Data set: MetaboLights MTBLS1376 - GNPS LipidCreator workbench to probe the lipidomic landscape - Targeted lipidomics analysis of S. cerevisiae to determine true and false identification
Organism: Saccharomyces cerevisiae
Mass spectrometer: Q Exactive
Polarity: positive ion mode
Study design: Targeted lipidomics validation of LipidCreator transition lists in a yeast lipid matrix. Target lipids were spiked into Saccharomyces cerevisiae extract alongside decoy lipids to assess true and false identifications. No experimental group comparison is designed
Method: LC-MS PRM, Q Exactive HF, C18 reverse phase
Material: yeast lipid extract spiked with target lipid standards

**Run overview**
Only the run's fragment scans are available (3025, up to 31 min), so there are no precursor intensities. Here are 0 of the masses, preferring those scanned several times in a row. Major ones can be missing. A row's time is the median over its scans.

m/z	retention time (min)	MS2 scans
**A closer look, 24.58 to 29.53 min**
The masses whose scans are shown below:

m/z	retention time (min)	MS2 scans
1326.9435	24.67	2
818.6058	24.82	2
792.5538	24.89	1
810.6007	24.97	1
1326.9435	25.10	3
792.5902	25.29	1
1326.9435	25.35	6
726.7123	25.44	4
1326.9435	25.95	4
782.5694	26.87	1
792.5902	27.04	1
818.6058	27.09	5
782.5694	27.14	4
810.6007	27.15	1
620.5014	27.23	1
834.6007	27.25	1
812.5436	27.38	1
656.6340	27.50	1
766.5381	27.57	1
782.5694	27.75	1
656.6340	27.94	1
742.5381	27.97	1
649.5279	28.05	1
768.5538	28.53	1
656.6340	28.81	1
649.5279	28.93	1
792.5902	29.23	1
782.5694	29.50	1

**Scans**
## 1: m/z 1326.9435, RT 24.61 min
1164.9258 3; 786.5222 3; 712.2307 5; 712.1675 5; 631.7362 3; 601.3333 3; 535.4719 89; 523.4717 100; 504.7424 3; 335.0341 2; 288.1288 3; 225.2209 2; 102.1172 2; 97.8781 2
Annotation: Tentative composition C70H138NO17P2+. Some main peaks are unassigned, so the spectrum may be mixed.

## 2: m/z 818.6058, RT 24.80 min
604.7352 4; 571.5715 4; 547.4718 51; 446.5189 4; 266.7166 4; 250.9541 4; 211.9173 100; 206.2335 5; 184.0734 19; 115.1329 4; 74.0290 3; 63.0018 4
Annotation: Tentative composition C48H85NO7P+. Some main peaks are unassigned, so the spectrum may be mixed.

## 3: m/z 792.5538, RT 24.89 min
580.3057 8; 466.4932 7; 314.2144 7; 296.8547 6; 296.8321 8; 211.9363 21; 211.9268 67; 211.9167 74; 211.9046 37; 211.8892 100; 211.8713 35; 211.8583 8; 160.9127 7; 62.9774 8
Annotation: Tentative composition C45H79NO8P+. Some main peaks are unassigned, so the spectrum may be mixed.

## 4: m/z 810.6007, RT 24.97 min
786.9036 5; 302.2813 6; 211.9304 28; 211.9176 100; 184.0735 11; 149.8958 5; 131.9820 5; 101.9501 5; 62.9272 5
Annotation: The ion is C46H85NO8P+. Some main peaks are unassigned, so the spectrum may be mixed.

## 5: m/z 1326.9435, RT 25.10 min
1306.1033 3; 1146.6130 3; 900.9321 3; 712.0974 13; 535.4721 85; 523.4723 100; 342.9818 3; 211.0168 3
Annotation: Tentative composition C70H138NO17P2+. Some main peaks are unassigned, so the spectrum may be mixed.

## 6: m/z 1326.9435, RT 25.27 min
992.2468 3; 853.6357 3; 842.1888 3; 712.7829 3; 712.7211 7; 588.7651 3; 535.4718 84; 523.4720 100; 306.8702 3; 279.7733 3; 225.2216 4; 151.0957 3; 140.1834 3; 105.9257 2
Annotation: Tentative composition C70H138NO17P2+. Some main peaks are unassigned, so the spectrum may be mixed.

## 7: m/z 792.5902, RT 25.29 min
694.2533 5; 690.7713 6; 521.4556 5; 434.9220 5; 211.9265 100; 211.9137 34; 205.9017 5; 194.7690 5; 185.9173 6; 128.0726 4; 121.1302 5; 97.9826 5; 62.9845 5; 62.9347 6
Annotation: Tentative composition C46H83NO7P+. Some main peaks are unassigned, so the spectrum may be mixed.

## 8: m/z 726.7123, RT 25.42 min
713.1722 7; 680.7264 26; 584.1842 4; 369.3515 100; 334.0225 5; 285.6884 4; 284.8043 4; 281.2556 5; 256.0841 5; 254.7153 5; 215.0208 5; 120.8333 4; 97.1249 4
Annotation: Lipid: CE 22:0 (C49H88O2, [M+NH4]+).

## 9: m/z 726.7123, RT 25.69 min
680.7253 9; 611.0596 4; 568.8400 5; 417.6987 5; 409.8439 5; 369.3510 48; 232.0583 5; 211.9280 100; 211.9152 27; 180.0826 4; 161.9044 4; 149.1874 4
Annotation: The ion is C49H92NO2+. Some main peaks are unassigned, so the spectrum may be mixed.

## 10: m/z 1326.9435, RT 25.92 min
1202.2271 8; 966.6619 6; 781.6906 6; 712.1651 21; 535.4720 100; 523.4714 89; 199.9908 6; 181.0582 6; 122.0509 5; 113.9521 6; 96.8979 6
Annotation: Tentative composition C70H138NO17P2+. Some main peaks are unassigned, so the spectrum may be mixed.

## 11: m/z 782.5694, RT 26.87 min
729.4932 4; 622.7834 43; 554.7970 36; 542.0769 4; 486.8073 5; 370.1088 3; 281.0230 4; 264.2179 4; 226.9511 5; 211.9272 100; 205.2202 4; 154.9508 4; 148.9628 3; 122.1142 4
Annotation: Tentative composition C44H81NO8P+. Some main peaks are unassigned, so the spectrum may be mixed.

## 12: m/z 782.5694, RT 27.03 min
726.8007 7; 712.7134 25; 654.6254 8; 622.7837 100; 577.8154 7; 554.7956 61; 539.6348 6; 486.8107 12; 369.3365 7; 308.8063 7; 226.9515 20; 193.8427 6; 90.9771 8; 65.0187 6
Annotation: Tentative composition C44H81NO8P+. Some main peaks are unassigned, so the spectrum may be mixed.

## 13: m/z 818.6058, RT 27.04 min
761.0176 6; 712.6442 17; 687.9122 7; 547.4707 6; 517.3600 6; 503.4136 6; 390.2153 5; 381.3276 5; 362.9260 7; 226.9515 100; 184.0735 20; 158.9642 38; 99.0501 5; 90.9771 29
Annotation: Tentative composition C48H85NO7P+. Some main peaks are unassigned, so the spectrum may be mixed.

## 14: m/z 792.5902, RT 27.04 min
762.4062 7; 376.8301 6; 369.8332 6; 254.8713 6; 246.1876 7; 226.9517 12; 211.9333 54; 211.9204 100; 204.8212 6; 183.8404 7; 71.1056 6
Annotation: Tentative composition C46H83NO7P+. Some main peaks are unassigned, so the spectrum may be mixed.

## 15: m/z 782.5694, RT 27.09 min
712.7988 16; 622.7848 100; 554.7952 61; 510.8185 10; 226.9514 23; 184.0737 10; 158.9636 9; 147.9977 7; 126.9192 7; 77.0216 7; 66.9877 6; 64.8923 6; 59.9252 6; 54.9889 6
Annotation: Tentative composition C44H81NO8P+. Some main peaks are unassigned, so the spectrum may be mixed.

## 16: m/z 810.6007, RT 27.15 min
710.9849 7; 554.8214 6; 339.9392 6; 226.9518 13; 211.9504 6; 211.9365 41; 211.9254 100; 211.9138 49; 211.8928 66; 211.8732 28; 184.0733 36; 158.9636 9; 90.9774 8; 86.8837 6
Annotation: The ion is C46H85NO8P+. Some main peaks are unassigned, so the spectrum may be mixed.

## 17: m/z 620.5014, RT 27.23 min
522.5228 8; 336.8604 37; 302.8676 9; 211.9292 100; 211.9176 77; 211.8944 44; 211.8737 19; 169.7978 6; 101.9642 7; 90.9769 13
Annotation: Tentative composition C34H71NO6P+. A better scan would help confirm this. Some main peaks are unassigned, so the spectrum may be mixed.

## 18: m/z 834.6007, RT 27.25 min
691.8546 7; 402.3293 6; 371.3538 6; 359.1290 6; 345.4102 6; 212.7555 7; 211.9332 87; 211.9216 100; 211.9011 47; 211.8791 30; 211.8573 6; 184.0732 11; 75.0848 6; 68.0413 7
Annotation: Tentative composition C48H85NO8P+. Some main peaks are unassigned, so the spectrum may be mixed.

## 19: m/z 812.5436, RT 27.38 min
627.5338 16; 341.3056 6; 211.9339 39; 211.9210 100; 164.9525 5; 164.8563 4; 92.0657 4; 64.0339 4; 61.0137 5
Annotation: Tentative composition C44H79NO10P+. Some main peaks are unassigned, so the spectrum may be mixed.

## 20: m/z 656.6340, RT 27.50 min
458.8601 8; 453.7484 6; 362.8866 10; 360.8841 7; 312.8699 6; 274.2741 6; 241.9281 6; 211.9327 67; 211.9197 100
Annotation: Likely inorganic or metal-containing ion.

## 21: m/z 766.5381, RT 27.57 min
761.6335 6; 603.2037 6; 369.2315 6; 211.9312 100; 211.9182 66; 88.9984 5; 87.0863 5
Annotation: Tentative composition C43H77NO8P+. Some main peaks are unassigned, so the spectrum may be mixed.

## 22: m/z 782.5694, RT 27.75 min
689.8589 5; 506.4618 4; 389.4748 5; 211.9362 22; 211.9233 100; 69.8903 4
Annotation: Tentative composition C44H81NO8P+. Some main peaks are unassigned, so the spectrum may be mixed.

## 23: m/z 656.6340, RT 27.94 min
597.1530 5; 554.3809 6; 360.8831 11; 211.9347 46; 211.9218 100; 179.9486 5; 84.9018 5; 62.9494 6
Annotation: Likely inorganic or metal-containing ion.

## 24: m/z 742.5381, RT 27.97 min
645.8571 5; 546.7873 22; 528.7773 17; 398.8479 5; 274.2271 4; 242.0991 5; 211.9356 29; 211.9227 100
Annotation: Tentative composition C41H77NO8P+. Some main peaks are unassigned, so the spectrum may be mixed.

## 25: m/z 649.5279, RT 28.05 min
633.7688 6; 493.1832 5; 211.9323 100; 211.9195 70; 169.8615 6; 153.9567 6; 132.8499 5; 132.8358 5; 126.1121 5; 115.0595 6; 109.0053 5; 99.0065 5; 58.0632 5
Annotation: Likely inorganic or metal-containing ion.

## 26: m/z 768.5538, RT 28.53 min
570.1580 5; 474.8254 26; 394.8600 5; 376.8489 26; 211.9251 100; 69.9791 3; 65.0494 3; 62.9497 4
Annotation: Tentative composition C43H79NO8P+. Some main peaks are unassigned, so the spectrum may be mixed.

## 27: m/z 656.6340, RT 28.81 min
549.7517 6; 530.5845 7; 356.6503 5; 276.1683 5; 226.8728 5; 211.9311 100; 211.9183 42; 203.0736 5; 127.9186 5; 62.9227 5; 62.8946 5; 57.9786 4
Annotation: Likely inorganic or metal-containing ion.

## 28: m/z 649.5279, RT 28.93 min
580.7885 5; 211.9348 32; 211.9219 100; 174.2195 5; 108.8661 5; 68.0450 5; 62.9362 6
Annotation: Likely inorganic or metal-containing ion.

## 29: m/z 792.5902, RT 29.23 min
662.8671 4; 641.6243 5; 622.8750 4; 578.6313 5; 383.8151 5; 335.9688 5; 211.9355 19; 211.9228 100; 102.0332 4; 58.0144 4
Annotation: Tentative composition C46H83NO7P+. Some main peaks are unassigned, so the spectrum may be mixed.

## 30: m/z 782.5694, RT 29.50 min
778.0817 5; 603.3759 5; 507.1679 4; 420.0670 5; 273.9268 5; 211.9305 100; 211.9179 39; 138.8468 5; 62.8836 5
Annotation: Tentative composition C44H81NO8P+. Some main peaks are unassigned, so the spectrum may be mixed.

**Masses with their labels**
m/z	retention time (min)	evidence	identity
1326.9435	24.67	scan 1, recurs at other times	tentatively C70H138NO17P2+ (the spectrum may be mixed) (perhaps background, or a peak's tail)
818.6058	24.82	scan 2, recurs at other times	tentatively C48H85NO7P+ (the spectrum may be mixed) (perhaps background, or a peak's tail)
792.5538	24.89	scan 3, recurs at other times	tentatively C45H79NO8P+ (the spectrum may be mixed) (perhaps background, or a peak's tail)
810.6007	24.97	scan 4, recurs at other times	probably C46H85NO8P+ (the spectrum may be mixed) (perhaps background, or a peak's tail)
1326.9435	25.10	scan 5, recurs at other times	tentatively C70H138NO17P2+ (the spectrum may be mixed) (perhaps background, or a peak's tail)
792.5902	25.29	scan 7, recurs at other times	tentatively C46H83NO7P+ (the spectrum may be mixed) (perhaps background, or a peak's tail)
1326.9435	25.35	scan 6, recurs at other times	tentatively C70H138NO17P2+ (the spectrum may be mixed) (perhaps background, or a peak's tail)
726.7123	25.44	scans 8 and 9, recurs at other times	CE 22:0, C49H88O2 [M+NH4]+ (perhaps background, or a peak's tail)
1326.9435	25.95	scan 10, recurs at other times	tentatively C70H138NO17P2+ (the spectrum may be mixed) (perhaps background, or a peak's tail)
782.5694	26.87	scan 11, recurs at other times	tentatively C44H81NO8P+ (the spectrum may be mixed) (perhaps background, or a peak's tail)
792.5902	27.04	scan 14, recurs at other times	tentatively C46H83NO7P+ (the spectrum may be mixed) (perhaps background, or a peak's tail)
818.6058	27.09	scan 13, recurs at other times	tentatively C48H85NO7P+ (the spectrum may be mixed) (perhaps background, or a peak's tail)
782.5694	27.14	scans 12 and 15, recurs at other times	tentatively C44H81NO8P+ (the spectrum may be mixed) (perhaps background, or a peak's tail)
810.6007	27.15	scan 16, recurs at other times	probably C46H85NO8P+ (the spectrum may be mixed) (perhaps background, or a peak's tail)
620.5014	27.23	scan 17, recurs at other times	tentatively C34H71NO6P+ (the spectrum may be mixed) (perhaps background, or a peak's tail)
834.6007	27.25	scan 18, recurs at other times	tentatively C48H85NO8P+ (the spectrum may be mixed) (perhaps background, or a peak's tail)
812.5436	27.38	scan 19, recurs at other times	tentatively C44H79NO10P+ (the spectrum may be mixed) (perhaps background, or a peak's tail)
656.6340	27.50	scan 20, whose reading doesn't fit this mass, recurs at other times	unknown (perhaps background, or a peak's tail)
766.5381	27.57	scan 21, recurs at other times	tentatively C43H77NO8P+ (the spectrum may be mixed) (perhaps background, or a peak's tail)
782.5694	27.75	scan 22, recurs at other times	tentatively C44H81NO8P+ (the spectrum may be mixed) (perhaps background, or a peak's tail)
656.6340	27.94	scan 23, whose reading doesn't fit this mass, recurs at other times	unknown (perhaps background, or a peak's tail)
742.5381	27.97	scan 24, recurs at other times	tentatively C41H77NO8P+ (the spectrum may be mixed) (perhaps background, or a peak's tail)
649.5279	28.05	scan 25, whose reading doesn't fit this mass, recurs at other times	unknown (perhaps background, or a peak's tail)
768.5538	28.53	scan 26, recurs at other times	tentatively C43H79NO8P+ (the spectrum may be mixed) (perhaps background, or a peak's tail)
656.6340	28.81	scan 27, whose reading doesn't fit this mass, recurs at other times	unknown (perhaps background, or a peak's tail)
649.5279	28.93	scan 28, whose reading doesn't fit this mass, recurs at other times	unknown (perhaps background, or a peak's tail)
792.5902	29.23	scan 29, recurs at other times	tentatively C46H83NO7P+ (the spectrum may be mixed) (perhaps background, or a peak's tail)
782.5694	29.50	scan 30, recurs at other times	tentatively C44H81NO8P+ (the spectrum may be mixed) (perhaps background, or a peak's tail)